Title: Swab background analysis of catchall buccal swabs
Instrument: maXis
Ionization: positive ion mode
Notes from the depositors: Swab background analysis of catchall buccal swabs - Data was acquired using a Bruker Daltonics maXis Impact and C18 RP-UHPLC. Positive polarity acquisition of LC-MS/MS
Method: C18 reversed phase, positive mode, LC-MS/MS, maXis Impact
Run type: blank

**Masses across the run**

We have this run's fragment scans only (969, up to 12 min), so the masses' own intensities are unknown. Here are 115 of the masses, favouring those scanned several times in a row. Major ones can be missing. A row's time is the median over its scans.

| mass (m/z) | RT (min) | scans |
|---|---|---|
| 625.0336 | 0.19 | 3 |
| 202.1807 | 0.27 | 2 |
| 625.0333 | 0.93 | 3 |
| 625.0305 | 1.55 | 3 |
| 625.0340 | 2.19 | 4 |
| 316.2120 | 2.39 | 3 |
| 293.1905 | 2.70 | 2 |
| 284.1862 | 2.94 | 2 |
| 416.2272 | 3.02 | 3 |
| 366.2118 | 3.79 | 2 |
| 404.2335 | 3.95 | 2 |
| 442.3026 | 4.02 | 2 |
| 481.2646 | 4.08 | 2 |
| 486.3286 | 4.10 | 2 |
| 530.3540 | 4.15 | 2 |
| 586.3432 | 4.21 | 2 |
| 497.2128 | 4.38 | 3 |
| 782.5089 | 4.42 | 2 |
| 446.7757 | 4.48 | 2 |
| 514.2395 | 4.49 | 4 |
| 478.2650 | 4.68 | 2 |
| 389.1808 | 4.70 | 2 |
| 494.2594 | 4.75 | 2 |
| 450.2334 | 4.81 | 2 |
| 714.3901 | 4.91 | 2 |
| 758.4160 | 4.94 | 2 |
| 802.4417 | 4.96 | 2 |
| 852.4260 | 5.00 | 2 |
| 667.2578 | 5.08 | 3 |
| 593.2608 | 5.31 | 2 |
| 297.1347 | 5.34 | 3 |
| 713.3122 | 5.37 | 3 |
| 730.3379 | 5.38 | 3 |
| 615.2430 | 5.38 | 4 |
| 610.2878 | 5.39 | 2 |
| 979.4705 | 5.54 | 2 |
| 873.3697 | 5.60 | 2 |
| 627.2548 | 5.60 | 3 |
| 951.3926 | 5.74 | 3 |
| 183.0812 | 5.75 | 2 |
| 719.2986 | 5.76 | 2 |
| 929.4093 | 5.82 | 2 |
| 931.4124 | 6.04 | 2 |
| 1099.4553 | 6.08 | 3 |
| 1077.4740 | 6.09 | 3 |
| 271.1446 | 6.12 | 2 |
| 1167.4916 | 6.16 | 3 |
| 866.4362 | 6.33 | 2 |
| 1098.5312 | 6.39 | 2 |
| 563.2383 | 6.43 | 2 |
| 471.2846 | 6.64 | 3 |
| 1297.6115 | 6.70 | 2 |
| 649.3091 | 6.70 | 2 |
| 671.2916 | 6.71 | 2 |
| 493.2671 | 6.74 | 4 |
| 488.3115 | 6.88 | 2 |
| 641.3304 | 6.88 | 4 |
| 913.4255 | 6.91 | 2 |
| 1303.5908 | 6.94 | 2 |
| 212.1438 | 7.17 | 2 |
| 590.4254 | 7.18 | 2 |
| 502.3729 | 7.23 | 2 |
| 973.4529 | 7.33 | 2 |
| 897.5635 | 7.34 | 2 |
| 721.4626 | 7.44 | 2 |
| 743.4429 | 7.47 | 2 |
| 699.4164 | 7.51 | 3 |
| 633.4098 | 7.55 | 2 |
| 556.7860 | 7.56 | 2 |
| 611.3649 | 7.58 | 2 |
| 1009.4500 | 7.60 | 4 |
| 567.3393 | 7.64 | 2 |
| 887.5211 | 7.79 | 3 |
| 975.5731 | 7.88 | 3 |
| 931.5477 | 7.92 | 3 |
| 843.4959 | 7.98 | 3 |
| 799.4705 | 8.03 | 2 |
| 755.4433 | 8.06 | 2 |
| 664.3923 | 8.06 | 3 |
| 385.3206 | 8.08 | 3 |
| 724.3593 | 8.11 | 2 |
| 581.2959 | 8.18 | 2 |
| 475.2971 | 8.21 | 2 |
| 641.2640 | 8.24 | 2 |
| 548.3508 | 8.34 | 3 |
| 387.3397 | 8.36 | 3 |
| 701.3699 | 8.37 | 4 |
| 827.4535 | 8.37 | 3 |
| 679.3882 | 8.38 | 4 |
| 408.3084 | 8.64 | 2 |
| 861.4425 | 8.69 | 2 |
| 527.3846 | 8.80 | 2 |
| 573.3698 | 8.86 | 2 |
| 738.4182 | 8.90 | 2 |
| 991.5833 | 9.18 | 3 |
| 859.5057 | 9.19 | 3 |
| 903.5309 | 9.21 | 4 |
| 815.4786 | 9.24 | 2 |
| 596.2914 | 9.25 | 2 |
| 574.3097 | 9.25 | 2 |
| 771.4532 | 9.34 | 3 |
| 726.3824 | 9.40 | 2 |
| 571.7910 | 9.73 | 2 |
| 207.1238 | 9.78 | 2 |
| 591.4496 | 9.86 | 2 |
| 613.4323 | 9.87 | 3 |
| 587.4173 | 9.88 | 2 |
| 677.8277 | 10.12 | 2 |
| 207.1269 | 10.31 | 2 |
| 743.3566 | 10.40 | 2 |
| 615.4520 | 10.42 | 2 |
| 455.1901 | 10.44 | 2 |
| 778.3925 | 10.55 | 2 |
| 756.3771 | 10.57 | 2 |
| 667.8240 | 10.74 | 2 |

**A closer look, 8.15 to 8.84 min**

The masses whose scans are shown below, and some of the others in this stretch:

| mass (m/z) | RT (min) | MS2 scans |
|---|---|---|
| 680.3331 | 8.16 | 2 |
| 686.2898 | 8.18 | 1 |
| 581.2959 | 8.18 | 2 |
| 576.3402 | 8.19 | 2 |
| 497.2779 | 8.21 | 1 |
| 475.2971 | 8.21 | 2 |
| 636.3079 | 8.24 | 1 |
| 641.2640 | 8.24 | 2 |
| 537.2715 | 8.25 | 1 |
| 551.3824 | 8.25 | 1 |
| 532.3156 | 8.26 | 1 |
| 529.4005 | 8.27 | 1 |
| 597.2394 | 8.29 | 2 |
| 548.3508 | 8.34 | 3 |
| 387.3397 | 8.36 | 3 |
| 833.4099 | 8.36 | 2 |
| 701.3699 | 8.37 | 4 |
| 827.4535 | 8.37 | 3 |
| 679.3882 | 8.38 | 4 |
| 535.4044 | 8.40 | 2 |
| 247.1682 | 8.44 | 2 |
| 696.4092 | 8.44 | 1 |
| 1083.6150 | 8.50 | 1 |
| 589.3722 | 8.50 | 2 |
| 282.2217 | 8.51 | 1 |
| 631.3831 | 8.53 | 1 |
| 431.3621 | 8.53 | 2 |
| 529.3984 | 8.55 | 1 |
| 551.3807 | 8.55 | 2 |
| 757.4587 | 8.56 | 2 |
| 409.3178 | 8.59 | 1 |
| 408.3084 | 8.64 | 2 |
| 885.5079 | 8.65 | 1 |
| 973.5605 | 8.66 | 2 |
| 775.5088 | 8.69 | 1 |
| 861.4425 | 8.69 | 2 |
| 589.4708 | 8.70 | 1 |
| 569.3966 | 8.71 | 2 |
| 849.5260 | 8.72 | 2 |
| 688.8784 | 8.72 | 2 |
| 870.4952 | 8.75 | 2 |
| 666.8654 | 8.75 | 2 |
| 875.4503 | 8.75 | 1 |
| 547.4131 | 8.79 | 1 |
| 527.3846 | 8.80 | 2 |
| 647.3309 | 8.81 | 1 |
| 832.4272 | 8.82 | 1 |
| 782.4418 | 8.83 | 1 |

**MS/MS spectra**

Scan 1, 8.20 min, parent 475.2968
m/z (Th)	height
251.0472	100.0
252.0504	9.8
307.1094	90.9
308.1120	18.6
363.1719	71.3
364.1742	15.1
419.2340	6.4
Likely formula C28H43O4P ([M+H]+, ion C28H44O4P+). Class: Organic phosphoric acids and derivatives.
Peak formulas, by exact mass:
  m/z 307.1094 C16H20O4P+
  m/z 363.1719 C20H28O4P+
  m/z 419.2340 C24H36O4P+ loss of C4H8

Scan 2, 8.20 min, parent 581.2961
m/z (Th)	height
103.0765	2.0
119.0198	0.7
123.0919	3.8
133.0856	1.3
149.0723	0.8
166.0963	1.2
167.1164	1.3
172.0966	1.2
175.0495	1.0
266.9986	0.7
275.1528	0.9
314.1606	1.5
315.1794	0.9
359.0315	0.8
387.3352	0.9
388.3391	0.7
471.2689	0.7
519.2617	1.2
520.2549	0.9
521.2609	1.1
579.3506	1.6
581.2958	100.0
Formula: undetermined. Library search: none.

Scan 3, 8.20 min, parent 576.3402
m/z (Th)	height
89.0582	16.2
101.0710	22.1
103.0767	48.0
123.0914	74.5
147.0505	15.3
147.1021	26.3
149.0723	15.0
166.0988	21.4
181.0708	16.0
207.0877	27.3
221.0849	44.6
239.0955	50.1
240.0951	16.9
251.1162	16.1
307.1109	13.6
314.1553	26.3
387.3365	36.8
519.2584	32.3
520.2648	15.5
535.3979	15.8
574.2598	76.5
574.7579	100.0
Low-mass fragments fit 101.0710 C4H9N2O+, 89.0582 C4H9O2+. Formula: undetermined. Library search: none.

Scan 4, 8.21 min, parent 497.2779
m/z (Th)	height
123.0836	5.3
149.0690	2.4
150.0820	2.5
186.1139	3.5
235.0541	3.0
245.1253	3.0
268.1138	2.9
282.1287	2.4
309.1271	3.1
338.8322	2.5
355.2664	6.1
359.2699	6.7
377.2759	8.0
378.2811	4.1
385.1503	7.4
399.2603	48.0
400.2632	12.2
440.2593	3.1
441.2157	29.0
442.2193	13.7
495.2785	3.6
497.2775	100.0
Appears at about the same time as scan 1, and the two masses fit one molecule, C28H43O4P, as [M+H]+ there and [M+Na]+ here. That would make the ion C28H43NaO4P+.

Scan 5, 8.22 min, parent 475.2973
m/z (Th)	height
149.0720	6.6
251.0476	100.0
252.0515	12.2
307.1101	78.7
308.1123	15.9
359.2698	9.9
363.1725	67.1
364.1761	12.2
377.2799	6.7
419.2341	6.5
Likely formula C28H43O4P ([M+H]+, ion C28H44O4P+).
Peak formulas, by exact mass:
  m/z 307.1101 C16H20O4P+
  m/z 363.1725 C20H28O4P+
  m/z 419.2341 C24H36O4P+ loss of C4H8

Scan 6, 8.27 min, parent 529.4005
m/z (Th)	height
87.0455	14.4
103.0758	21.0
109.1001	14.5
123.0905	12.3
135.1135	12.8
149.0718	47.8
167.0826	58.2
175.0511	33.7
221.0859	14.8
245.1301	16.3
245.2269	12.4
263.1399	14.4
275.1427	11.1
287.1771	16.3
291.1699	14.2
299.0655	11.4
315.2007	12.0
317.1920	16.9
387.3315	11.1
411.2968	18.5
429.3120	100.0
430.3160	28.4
Low-mass fragments fit 87.0455 C4H7O2+. Formula candidates: C32H53N2O4+, score 0.34. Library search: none.

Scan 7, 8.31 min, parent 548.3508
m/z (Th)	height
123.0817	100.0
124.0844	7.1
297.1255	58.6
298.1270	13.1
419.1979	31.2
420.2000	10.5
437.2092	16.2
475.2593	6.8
Best ion formula, uncertain: C33H46N3O4+.
Peak formulas, by exact mass:
  m/z 123.0817 C8H11O+
  m/z 419.1979 C25H27N2O4+
  m/z 475.2593 C29H35N2O4+ loss of C4H11N

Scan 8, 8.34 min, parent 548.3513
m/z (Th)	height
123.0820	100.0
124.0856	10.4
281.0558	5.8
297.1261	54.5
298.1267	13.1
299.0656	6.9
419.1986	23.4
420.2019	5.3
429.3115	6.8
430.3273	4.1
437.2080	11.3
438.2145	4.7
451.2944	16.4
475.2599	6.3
Best ion formula, uncertain: C33H46N3O4+.
Peak formulas, by exact mass:
  m/z 123.0820 C8H11O+
  m/z 281.0558 C15H9N2O4+
  m/z 419.1986 C25H27N2O4+
  m/z 451.2944 C28H39N2O3+ loss of C5H7NO
  m/z 475.2599 C29H35N2O4+ loss of C4H11N

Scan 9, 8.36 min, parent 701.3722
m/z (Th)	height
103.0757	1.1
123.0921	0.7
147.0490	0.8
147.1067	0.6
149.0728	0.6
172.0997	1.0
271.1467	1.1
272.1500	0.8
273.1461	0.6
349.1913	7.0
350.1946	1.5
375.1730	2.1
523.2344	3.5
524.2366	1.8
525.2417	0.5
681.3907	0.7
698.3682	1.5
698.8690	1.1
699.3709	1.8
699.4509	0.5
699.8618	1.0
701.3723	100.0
Formula: undetermined. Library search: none.

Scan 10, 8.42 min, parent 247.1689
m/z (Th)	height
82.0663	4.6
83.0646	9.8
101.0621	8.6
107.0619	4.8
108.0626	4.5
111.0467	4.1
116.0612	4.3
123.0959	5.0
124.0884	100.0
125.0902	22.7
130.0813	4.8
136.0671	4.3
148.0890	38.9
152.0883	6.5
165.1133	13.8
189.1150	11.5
Best ion formula, uncertain: C12H19N6+.
Peak formulas, by exact mass:
  m/z 82.0663 C5H8N+
  m/z 107.0619 C6H7N2+
  m/z 124.0884 C6H10N3+
  m/z 148.0890 C8H10N3+ loss of C4H9N3
  m/z 165.1133 C8H13N4+ loss of C4H6N2
  m/z 189.1150 C10H13N4+ loss of C2H6N2

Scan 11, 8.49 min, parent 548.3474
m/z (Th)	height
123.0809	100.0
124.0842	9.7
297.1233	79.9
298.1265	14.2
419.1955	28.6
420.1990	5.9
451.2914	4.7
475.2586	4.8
Best ion formula, uncertain: C33H46N3O4+.
Peak formulas, by exact mass:
  m/z 123.0809 C8H11O+
  m/z 297.1233 C17H17N2O3+
  m/z 419.1955 C25H27N2O4+
  m/z 451.2914 C28H39N2O3+ loss of C5H7NO
  m/z 475.2586 C29H35N2O4+ loss of C4H11N

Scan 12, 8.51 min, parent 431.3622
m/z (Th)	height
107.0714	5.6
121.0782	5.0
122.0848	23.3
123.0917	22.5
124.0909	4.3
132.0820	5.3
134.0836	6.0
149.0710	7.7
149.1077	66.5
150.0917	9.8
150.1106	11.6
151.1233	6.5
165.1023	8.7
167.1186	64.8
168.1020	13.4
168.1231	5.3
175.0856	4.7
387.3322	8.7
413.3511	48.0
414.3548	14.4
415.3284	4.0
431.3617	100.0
Likely formula C27H46N2O2 ([M+H]+, ion C27H47N2O2+).
Peak formulas, by exact mass:
  m/z 123.0917 C7H11N2+
  m/z 132.0820 C9H10N+
  m/z 149.0710 C8H9N2O+
  m/z 149.1077 C9H13N2+
  m/z 150.0917 C9H12NO+
  m/z 151.1233 C9H15N2+
  m/z 165.1023 C9H13N2O+
  m/z 167.1186 C9H15N2O+
  m/z 168.1020 C9H14NO2+
  m/z 175.0856 C10H11N2O+
  m/z 413.3511 C27H45N2O+ loss of H2O
  m/z 415.3284 C26H43N2O2+ loss of CH4
  m/z 431.3617 C27H47N2O2+ (precursor)

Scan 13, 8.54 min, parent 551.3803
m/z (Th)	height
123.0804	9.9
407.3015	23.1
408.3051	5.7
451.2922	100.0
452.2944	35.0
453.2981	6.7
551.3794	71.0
Formula candidates: C27H56N2O7P+, score 0.10. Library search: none.

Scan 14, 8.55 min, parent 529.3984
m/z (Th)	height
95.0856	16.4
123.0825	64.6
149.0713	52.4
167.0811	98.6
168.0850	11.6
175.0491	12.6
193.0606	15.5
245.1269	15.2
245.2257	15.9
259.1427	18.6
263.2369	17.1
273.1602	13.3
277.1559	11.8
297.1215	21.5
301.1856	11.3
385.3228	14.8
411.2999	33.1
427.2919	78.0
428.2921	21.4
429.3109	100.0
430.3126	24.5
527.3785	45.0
Low-mass fragments fit 123.0825 C8H11O+. Formula candidates: C32H53N2O4+, score 0.36. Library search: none.

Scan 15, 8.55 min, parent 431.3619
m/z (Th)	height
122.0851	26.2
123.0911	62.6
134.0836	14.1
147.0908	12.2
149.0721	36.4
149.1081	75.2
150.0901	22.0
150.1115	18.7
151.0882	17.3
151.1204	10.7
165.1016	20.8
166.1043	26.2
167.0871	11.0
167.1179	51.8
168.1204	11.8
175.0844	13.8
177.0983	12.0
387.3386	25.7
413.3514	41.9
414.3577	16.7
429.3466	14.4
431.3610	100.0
Best ion formula, uncertain: C27H47N2O2+.
Peak formulas, by exact mass:
  m/z 123.0911 C7H11N2+
  m/z 147.0908 C9H11N2+
  m/z 149.0721 C8H9N2O+
  m/z 149.1081 C9H13N2+
  m/z 150.0901 C9H12NO+
  m/z 151.0882 C8H11N2O+
  m/z 165.1016 C9H13N2O+
  m/z 167.0871 C13H11+
  m/z 167.1179 C9H15N2O+
  m/z 387.3386 C25H43N2O+ loss of C2H4O
  m/z 413.3514 C27H45N2O+ loss of H2O
  m/z 431.3610 C27H47N2O2+ (precursor)

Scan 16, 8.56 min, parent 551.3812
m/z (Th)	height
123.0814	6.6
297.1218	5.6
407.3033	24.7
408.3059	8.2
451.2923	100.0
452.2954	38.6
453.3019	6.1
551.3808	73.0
Formula candidates: C27H56N2O7P+, score 0.12. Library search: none.

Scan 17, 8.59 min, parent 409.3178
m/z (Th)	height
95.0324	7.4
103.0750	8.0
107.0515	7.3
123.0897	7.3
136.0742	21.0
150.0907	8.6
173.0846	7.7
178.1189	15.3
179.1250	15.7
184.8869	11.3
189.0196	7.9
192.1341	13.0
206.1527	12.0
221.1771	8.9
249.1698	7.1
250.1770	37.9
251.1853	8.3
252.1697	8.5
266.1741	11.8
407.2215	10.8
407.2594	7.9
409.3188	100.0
Composition C25H42N2NaO+; not identified further. This ion alone may not settle the call.

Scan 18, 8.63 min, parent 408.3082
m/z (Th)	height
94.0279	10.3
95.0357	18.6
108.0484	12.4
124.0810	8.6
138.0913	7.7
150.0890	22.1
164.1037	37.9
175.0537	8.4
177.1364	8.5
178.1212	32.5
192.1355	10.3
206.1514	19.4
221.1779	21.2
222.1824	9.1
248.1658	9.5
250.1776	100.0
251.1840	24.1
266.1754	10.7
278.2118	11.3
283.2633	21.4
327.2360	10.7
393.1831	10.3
Formula candidates: C24H42NO4+, score 0.51. Assuming C24H42NO4+: assigned ions: 327.2360 C22H31O2+, 283.2633 C18H35O2+, 278.2118 C17H28NO2+, 266.1754 C15H24NO3+, 250.1776 C15H24NO2+, 248.1658 C15H22NO2+, 178.1212 C11H16NO+, 95.0357 C2H7O4+. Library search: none.

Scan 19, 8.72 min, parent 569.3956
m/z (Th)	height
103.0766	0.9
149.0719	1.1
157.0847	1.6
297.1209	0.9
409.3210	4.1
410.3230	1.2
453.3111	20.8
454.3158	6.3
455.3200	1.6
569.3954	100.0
Formula candidates: C34H53N2O5+, score 0.15. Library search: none.

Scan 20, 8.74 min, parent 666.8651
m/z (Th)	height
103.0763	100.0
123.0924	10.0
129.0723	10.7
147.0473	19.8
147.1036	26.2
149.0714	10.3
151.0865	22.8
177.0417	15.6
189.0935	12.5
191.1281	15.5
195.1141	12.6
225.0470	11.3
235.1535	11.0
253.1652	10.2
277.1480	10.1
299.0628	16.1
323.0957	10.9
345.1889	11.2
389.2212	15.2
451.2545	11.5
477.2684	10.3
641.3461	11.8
Low-mass fragments fit 123.0924 C7H11N2+. Formula: undetermined. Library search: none.

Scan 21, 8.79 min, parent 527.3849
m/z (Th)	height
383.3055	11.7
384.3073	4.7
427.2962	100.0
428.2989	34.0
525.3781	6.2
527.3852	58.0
Formula candidates: C32H51N2O4+, score 0.35. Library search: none.

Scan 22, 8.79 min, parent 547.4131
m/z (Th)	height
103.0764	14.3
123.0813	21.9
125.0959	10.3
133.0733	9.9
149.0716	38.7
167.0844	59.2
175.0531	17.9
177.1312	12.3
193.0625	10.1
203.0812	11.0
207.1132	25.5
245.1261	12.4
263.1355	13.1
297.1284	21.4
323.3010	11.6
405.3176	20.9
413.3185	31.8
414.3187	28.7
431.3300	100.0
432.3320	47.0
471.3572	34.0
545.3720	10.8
Formula candidates: C29H59N2O5S+, score 0.25. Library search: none.

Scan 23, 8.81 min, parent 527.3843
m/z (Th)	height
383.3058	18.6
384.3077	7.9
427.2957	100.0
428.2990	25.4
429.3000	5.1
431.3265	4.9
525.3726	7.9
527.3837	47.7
Formula candidates: C32H51N2O4+, score 0.22. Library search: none.

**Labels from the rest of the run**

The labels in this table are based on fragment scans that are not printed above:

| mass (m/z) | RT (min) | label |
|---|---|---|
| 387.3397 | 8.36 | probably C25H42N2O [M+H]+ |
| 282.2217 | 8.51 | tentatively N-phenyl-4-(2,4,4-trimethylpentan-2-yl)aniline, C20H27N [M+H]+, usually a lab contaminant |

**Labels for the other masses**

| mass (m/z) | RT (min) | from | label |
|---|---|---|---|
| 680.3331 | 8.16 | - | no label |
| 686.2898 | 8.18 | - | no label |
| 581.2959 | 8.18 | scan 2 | no label |
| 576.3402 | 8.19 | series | probably a PEG-type polymer or detergent, one of a series with steps of C2H4O |
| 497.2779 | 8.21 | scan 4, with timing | probably [M+Na]+ of the molecule that gives 475.2971 (C28H43O4P) |
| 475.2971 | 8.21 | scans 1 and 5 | probably C28H43O4P [M+H]+ |
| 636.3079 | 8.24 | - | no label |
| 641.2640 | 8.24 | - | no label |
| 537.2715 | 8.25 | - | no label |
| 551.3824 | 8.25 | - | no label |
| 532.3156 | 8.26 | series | probably a PEG-type polymer or detergent, one of a series with steps of C2H4O |
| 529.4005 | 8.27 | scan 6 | no label |
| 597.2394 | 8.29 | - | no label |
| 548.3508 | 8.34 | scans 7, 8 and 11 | tentatively C33H46N3O4+ |
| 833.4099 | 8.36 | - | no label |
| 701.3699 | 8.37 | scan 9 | no label |
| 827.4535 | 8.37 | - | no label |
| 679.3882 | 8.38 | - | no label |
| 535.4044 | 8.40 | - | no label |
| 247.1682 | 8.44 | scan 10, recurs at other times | tentatively C12H19N6+ (perhaps background, or a peak's tail) |
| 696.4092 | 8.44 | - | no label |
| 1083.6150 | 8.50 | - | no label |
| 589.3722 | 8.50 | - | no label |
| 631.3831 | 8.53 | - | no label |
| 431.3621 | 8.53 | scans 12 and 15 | probably C27H46N2O2 [M+H]+ |
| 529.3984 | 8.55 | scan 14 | no label |
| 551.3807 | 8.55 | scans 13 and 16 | no label |
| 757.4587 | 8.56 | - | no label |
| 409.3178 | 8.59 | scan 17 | probably C25H42N2NaO+ |
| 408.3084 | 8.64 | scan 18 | no label |
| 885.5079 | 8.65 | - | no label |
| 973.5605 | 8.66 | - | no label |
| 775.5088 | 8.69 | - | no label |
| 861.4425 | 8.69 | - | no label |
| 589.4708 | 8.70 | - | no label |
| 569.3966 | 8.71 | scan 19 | no label |
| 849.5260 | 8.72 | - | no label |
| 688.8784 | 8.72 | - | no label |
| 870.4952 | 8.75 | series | probably a PEG-type polymer or detergent, one of a series with steps of C2H4O |
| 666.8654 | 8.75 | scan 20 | no label |
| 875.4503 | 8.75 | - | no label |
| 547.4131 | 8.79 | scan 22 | no label |
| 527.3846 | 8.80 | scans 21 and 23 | no label |
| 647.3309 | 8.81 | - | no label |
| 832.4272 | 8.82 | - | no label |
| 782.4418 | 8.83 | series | probably a PEG-type polymer or detergent, one of a series with steps of C2H4O |

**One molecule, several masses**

- At 8.21 min, 2 masses probably come from one molecule, C28H43O4P: 475.2971 [M+H]+ and 497.2779 [M+Na]+.